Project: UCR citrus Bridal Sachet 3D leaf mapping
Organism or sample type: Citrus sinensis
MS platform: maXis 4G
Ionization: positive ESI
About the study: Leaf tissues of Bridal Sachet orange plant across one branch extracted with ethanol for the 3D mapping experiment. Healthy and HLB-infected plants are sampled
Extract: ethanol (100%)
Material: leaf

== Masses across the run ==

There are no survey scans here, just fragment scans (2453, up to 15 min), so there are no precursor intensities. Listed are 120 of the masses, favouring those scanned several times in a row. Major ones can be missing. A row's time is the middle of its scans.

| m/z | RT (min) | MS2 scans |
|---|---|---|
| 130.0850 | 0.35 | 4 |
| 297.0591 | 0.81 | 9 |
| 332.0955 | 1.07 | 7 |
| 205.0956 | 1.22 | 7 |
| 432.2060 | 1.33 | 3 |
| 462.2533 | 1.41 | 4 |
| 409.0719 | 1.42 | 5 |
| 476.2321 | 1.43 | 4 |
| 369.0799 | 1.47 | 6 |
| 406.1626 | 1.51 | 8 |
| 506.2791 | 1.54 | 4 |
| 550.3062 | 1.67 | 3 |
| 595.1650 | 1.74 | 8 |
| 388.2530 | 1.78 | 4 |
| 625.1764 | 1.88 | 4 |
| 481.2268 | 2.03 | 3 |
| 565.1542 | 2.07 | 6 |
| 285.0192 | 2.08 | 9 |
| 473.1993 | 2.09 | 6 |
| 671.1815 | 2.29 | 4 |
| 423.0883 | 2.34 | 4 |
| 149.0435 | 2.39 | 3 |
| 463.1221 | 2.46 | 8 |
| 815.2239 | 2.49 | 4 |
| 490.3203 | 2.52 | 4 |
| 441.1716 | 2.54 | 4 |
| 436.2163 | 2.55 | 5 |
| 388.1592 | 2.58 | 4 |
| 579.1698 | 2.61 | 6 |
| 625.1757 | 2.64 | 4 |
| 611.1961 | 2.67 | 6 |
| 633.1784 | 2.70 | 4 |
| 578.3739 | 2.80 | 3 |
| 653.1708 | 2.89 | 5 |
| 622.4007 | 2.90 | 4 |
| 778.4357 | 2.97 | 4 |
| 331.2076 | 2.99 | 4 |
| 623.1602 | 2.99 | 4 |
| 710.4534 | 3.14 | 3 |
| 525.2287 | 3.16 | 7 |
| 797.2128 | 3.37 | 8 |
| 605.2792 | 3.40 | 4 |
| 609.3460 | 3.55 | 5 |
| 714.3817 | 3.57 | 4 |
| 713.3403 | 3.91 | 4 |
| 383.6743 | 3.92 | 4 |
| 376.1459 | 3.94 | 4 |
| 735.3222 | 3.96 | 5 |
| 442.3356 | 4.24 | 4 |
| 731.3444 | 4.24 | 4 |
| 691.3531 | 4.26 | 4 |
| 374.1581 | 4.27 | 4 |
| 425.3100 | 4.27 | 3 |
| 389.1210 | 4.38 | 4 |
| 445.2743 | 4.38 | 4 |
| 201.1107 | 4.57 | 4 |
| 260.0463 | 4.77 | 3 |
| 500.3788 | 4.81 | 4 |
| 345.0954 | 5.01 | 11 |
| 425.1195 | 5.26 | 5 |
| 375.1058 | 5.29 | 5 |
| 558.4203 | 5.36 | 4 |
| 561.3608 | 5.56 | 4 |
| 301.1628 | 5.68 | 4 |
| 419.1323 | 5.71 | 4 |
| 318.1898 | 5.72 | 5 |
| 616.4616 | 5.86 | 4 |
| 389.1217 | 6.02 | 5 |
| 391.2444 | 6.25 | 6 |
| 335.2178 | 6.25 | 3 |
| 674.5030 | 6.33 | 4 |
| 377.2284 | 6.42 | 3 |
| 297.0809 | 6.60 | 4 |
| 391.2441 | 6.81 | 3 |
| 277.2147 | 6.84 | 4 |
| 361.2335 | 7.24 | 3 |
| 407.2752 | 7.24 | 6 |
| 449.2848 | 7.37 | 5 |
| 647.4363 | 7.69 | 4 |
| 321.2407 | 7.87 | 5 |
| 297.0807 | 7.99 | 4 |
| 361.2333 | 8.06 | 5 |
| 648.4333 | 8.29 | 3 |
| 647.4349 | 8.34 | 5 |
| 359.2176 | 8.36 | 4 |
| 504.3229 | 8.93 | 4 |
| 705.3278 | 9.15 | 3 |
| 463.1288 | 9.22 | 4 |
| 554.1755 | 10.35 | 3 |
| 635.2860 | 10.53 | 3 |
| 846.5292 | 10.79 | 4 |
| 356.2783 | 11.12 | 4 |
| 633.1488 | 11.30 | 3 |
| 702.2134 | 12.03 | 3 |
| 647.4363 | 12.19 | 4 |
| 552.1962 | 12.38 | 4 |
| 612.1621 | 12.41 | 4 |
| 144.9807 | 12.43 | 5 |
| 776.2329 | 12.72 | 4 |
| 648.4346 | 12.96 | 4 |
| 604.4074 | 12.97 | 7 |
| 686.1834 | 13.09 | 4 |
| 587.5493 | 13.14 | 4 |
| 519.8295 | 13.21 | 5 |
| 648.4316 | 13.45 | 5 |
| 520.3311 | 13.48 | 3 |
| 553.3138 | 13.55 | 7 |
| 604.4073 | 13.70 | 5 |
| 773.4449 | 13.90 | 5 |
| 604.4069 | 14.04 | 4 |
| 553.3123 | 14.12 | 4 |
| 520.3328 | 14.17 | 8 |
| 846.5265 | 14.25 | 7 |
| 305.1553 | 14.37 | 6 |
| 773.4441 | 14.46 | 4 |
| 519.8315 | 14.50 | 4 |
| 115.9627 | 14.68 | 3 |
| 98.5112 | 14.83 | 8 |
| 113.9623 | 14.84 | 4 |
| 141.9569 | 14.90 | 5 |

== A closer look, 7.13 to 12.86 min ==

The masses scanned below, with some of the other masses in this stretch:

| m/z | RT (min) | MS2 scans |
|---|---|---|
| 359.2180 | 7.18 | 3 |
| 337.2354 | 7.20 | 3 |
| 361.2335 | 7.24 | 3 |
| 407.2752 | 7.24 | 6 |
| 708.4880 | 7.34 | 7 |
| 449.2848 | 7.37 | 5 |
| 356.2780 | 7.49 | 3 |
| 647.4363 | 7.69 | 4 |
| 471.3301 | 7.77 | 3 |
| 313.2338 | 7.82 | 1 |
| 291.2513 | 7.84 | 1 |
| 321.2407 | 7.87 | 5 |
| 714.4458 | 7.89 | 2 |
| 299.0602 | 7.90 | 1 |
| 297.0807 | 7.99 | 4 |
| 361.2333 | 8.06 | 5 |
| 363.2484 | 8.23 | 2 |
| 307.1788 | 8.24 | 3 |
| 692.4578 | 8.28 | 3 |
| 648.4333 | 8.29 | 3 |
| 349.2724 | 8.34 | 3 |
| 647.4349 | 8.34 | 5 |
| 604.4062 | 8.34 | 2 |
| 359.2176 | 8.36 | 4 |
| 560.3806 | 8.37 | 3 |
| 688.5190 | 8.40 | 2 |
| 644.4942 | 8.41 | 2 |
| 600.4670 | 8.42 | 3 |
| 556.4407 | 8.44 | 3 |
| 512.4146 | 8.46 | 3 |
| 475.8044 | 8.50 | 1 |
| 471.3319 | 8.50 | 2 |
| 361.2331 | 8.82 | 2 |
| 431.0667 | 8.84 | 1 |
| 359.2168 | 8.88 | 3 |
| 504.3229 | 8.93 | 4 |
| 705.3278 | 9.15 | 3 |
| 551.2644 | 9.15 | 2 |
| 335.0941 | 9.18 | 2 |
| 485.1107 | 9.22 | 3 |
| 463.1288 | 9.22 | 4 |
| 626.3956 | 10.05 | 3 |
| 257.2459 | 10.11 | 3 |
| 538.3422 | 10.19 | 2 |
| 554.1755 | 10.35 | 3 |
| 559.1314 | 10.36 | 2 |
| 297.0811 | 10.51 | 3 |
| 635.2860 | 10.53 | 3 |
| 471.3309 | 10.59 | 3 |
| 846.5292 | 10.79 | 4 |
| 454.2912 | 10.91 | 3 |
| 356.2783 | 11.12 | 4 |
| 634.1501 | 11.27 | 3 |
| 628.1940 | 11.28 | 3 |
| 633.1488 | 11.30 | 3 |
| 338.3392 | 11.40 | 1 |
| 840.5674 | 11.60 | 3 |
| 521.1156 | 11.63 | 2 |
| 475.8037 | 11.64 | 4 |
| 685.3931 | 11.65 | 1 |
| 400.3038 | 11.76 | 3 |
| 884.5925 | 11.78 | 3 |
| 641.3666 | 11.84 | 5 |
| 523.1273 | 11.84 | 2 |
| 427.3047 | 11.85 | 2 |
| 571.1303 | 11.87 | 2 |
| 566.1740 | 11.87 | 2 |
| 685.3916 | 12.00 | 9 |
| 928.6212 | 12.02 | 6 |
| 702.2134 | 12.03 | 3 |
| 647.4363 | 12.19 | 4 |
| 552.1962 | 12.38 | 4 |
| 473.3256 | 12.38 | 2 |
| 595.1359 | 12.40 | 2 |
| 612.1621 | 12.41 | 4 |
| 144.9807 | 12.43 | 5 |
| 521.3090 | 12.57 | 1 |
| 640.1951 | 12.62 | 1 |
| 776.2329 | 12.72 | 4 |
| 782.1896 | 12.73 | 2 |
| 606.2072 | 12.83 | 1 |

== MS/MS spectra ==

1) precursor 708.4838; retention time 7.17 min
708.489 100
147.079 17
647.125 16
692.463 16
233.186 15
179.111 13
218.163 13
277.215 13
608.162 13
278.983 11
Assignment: Tentative composition C36H70NO12+. This spectrum alone may not be enough to confirm it.

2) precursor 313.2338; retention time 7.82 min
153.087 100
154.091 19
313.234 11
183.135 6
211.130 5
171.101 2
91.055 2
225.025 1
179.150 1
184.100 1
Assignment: Tentatively Luperox 101, CC(C)(C)OOC(C)(C)CCC(C)(C)OOC(C)(C)C (C16H34O4, [M+Na]+). Another ion of the same compound would help confirm this.
Assigned peaks: 153.087 C7H14NaO2+; 183.135 C9H20NaO2+; 211.130 C10H20NaO3+; 313.234 C16H34NaO4+ precursor

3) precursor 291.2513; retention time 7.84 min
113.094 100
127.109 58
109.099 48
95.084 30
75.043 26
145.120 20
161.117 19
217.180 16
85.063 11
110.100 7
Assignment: Appears at about the same time as scan 2, and the two masses fit one molecule, C16H34O4, as [M+Na]+ there and [M+H]+ here. So this ion is probably C16H35O4+.
Assigned peaks: 75.043 C3H7O2+; 85.063 C5H9O+; 95.084 C7H11+; 109.099 C8H13+; 145.120 C8H17O2+; 161.117 C8H17O3+; 217.180 C12H25O3+ (loss of C4H10O)

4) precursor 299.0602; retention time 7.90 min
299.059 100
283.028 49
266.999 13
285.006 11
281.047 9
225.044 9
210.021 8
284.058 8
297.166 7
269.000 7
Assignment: Tentative formulas, best first: C14H11N4O2S+, score 0.09.

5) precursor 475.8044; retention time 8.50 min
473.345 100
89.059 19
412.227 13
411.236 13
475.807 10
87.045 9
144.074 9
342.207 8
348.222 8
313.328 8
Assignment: Fragments with one fitting formula: 89.059 C4H9O2+, 87.045 C4H7O2+.

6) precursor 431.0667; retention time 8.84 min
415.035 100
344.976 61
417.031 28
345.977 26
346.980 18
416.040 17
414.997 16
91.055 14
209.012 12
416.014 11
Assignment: Fragments with one fitting formula: 91.055 C7H7+.

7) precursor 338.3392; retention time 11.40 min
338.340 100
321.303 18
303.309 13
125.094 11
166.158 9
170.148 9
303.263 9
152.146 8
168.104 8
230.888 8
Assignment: Ion formula C22H44NO+; adduct and structure open. This scan alone may not settle the call.

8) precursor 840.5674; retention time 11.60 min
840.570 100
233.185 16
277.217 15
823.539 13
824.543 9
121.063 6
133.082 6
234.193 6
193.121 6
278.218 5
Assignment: Tentative composition C42H82NO15+.
Possible structures for C42H78O15 [M+NH4]+ (probability): CCCCCCCCc1ccc(OCCOCCOCCOCCOCCOCCOCCOCCOCCOCCOCCOCCOCCOCCO)cc1 (0.09); Triton X-100.14, CC(C)(C)CC(C)(C)c1ccc(OCCOCCOCCOCCOCCOCCOCCOCCOCCOCCOCCOCCOCCOCCO)cc1 (0.07); other (0.84)
Assigned peaks: 121.063 C8H9O+; 193.121 C12H17O2+; 277.217 C18H29O2+; 823.539 C42H79O15+ (loss of NH3); 840.570 C42H82NO15+ precursor

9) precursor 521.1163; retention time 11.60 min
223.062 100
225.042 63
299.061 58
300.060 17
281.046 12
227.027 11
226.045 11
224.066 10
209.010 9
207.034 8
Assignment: Likely siloxane background ion.

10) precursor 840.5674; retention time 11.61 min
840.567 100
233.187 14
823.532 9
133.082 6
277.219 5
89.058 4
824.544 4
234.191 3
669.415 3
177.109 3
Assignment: Likely formula C42H78O15 ([M+NH4]+, ion C42H82NO15+). This scan alone may not settle the call.
Possible structures for C42H78O15 [M+NH4]+ (probability): Triton X-100.14, CC(C)(C)CC(C)(C)c1ccc(OCCOCCOCCOCCOCCOCCOCCOCCOCCOCCOCCOCCOCCOCCO)cc1 (0.30); CCCCCCCCc1ccc(OCCOCCOCCOCCOCCOCCOCCOCCOCCOCCOCCOCCOCCOCCO)cc1 (0.09); other (0.61)
Assigned peaks: 89.058 C4H9O2+; 233.187 C16H25O+; 823.532 C42H79O15+ (loss of NH3); 840.567 C42H82NO15+ precursor

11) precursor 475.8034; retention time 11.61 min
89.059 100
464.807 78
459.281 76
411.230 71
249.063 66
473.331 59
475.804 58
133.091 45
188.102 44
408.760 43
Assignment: Fragments with one fitting formula: 89.059 C4H9O2+.

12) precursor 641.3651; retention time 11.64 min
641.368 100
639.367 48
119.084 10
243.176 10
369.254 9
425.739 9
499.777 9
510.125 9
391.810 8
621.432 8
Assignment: Ion formula C32H58KO10+; adduct and structure open. Another ion of the same compound would help confirm this.

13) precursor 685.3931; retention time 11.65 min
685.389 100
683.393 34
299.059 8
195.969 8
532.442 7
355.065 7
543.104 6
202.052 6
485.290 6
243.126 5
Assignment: Tentative composition C34H62KO11+. Another ion of the same compound would help confirm this.

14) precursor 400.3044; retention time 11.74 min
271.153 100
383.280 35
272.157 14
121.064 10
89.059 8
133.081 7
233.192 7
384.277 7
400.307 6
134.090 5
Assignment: Tentatively Triton X-45(n=4), CC(C)(C)CC(C)(C)c1ccc(OCCOCCOCCOCCO)cc1 (C22H38O5, [M+NH4]+). Class: Benzene and substituted derivatives.
Possible structures for C22H38O5 [M+NH4]+ (probability): Triton X-45(n=4), CC(C)(C)CC(C)(C)c1ccc(OCCOCCOCCOCCO)cc1 (0.65); CCCCCC(C)(C)c1ccc(OCCOCCOCCOCCO)cc1 (0.03); other (0.32)
Assigned peaks: 121.064 C8H9O+; 271.153 C14H23O5+; 383.280 C22H39O5+ (loss of NH3); 384.277 C21H38NO5+ (loss of CH4); 400.307 C22H42NO5+ precursor

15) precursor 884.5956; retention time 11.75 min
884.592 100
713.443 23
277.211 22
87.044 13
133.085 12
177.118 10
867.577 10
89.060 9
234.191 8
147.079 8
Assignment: Fragments with one fitting formula: 89.060 C4H9O2+, 87.044 C4H7O2+.

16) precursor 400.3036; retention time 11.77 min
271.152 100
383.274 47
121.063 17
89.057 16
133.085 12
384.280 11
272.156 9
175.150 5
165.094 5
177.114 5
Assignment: Tentatively Triton X-45(n=4), CC(C)(C)CC(C)(C)c1ccc(OCCOCCOCCOCCO)cc1 (C22H38O5, [M+NH4]+). Class: Benzene and substituted derivatives. This scan alone may not settle the call.
Possible structures for C22H38O5 [M+NH4]+ (probability): Triton X-45(n=4), CC(C)(C)CC(C)(C)c1ccc(OCCOCCOCCOCCO)cc1 (0.52); other (0.48)
Assigned peaks: 271.152 C14H23O5+; 383.274 C22H39O5+ (loss of NH3)

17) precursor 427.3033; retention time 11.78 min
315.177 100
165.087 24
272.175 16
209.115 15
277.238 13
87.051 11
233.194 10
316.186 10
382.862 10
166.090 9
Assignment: Tentatively CC(C)(C)CC(C)(C)c1ccc(OCCOCCOCCOCCOCCO)cc1 (C24H42O6, [M+H]+). Class: Benzene and substituted derivatives. This scan alone may not settle the call.
Possible structures for C24H42O6 [M+H]+ (probability): CC(C)(C)CC(C)(C)c1ccc(OCCOCCOCCOCCOCCO)cc1 (0.63); CCCCCC(C)(C)c1ccc(OCCOCCOCCOCCOCCO)cc1 (0.06); other (0.31)
Assigned peaks: 209.115 C12H17O3+; 277.238 C15H33O4+; 315.177 C16H27O6+

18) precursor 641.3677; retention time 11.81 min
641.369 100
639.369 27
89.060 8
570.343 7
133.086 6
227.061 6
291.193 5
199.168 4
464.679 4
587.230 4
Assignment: Ion formula C32H58KO10+; adduct and structure open. Another ion of the same compound would help confirm this.

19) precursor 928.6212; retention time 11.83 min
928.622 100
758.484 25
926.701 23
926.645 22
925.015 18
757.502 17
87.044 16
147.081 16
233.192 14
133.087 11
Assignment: Fragments with one fitting formula: 87.044 C4H7O2+.

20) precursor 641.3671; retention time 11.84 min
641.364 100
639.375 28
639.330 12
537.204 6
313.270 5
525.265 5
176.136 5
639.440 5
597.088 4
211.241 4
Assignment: Tentative composition C32H58KO10+. Another ion of the same compound would help confirm this.

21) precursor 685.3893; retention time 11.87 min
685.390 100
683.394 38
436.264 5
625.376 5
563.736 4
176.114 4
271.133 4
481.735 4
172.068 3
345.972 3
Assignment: Tentative composition C37H58NaO10+. This scan alone may not settle the call.

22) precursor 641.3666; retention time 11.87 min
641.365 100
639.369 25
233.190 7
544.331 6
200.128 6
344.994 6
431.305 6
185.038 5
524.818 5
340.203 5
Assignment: Ion formula C32H58KO10+; adduct and structure open. Another ion of the same compound would help confirm this.

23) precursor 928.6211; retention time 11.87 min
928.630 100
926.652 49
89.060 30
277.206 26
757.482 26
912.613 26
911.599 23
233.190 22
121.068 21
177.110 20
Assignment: Fragments with one fitting formula: 89.060 C4H9O2+.

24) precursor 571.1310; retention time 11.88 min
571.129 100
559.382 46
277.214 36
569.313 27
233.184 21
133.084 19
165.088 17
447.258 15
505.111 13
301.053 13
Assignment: Unassigned.

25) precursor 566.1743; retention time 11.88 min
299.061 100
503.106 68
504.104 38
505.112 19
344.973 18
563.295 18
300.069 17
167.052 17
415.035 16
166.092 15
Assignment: Likely siloxane background ion.

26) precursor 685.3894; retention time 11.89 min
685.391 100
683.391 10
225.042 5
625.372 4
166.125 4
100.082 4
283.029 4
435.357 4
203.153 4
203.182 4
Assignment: Tentative composition C37H58NaO10+. This scan alone may not settle the call.

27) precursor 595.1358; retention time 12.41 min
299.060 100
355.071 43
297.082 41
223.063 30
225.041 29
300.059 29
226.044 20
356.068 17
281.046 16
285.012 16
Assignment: Likely siloxane background ion.

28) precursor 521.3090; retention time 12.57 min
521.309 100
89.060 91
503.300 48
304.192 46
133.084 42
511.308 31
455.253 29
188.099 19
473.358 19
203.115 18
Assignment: Neutral losses: H2O to 503.300. Fragments with one fitting formula: 89.060 C4H9O2+.

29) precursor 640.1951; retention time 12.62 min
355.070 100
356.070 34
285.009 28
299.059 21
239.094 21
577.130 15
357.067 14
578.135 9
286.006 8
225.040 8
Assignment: Likely siloxane background ion.

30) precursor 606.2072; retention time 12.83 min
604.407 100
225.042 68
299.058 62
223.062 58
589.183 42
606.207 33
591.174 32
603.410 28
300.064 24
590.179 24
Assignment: Neutral losses: NH3 to 589.183.

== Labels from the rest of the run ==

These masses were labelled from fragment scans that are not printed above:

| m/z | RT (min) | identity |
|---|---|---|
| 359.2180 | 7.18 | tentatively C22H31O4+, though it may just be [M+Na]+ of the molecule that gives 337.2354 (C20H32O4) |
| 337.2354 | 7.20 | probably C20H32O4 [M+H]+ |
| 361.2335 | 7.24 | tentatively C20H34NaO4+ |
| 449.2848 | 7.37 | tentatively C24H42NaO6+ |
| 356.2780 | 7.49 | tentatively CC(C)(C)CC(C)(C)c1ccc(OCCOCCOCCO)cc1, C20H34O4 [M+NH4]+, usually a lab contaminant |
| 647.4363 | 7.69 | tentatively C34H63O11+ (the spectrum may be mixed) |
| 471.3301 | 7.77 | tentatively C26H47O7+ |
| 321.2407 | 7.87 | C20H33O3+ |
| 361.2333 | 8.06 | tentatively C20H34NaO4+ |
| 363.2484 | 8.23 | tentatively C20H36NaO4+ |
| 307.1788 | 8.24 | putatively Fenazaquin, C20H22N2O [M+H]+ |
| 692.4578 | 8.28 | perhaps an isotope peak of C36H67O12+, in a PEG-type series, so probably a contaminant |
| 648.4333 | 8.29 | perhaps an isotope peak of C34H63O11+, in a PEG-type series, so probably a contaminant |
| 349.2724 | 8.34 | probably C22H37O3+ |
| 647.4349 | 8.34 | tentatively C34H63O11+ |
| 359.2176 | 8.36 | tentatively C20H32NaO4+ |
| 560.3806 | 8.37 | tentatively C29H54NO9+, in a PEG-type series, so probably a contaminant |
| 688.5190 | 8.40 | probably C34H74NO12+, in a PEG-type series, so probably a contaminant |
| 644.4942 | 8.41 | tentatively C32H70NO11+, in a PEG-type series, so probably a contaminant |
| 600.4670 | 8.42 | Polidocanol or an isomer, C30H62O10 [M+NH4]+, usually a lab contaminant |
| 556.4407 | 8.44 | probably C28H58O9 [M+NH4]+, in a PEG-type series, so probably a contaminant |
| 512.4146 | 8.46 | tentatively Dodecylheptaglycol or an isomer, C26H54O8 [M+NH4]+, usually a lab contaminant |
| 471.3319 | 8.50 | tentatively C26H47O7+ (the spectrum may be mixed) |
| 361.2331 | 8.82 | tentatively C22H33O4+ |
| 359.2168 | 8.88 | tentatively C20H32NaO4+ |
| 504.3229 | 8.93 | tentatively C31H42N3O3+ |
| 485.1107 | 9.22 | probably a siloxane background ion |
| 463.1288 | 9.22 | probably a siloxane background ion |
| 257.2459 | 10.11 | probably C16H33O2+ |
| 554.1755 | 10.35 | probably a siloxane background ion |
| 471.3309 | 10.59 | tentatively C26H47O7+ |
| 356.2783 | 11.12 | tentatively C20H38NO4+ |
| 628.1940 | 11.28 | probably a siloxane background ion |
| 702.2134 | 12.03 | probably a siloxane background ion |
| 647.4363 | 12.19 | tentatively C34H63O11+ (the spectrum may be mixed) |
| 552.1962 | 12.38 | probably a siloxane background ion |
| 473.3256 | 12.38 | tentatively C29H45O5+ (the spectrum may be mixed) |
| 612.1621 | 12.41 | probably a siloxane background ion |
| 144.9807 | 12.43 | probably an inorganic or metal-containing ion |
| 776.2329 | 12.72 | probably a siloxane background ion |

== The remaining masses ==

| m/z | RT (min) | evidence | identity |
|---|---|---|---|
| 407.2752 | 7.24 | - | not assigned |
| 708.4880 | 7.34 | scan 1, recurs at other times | tentatively C36H70NO12+ (perhaps background, or a peak's tail) |
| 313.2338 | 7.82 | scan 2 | tentatively Luperox 101, C16H34O4 [M+Na]+, usually a lab contaminant |
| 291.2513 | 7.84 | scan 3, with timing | probably [M+H]+ of the molecule that gives 313.2338 (tentatively Luperox 101), usually a lab contaminant |
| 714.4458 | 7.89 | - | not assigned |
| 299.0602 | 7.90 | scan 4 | not assigned |
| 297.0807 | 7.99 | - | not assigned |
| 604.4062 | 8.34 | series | likely a PEG-type polymer or detergent, one of a series 44.026 Da apart in neutral mass |
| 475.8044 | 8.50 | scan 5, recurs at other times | not assigned (perhaps background, or a peak's tail) |
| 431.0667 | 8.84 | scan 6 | not assigned |
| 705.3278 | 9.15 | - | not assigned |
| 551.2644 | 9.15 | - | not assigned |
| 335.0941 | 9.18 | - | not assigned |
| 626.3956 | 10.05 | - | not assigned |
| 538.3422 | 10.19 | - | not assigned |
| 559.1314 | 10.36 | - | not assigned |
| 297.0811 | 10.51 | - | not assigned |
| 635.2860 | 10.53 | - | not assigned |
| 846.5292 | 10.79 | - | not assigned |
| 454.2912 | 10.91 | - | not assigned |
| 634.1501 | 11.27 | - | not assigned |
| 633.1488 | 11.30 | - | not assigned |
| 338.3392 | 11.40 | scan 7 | probably C22H44NO+ |
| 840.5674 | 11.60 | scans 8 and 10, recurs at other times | probably C42H78O15 [M+NH4]+ (perhaps background, or a peak's tail) |
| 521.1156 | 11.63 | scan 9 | probably a siloxane background ion |
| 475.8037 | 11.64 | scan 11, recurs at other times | not assigned (perhaps background, or a peak's tail) |
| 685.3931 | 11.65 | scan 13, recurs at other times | tentatively C34H62KO11+ (perhaps background, or a peak's tail) |
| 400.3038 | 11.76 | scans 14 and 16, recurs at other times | tentatively Triton X-45(n=4), C22H38O5 [M+NH4]+, usually a lab contaminant (perhaps background, or a peak's tail) |
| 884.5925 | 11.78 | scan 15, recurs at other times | not assigned (perhaps background, or a peak's tail) |
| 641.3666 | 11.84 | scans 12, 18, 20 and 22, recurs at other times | probably C32H58KO10+ (perhaps background, or a peak's tail) |
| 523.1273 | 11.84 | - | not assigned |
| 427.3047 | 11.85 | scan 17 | tentatively CC(C)(C)CC(C)(C)c1ccc(OCCOCCOCCOCCOCCO)cc1, C24H42O6 [M+H]+, usually a lab contaminant |
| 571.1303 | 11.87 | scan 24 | not assigned |
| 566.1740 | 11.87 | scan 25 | probably a siloxane background ion |
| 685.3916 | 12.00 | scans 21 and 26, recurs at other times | tentatively C37H58NaO10+ (perhaps background, or a peak's tail) |
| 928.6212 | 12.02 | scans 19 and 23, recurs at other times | not assigned (perhaps background, or a peak's tail) |
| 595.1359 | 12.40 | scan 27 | probably a siloxane background ion |
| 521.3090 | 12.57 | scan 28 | not assigned |
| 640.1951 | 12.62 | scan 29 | probably a siloxane background ion |
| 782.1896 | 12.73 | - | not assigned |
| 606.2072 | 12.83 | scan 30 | not assigned |

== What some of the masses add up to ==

- At 7.82 min, 2 masses probably come from one molecule, tentatively Luperox 101 (C16H34O4), usually a lab contaminant: 313.2338 [M+Na]+ and 291.2513 [M+H]+.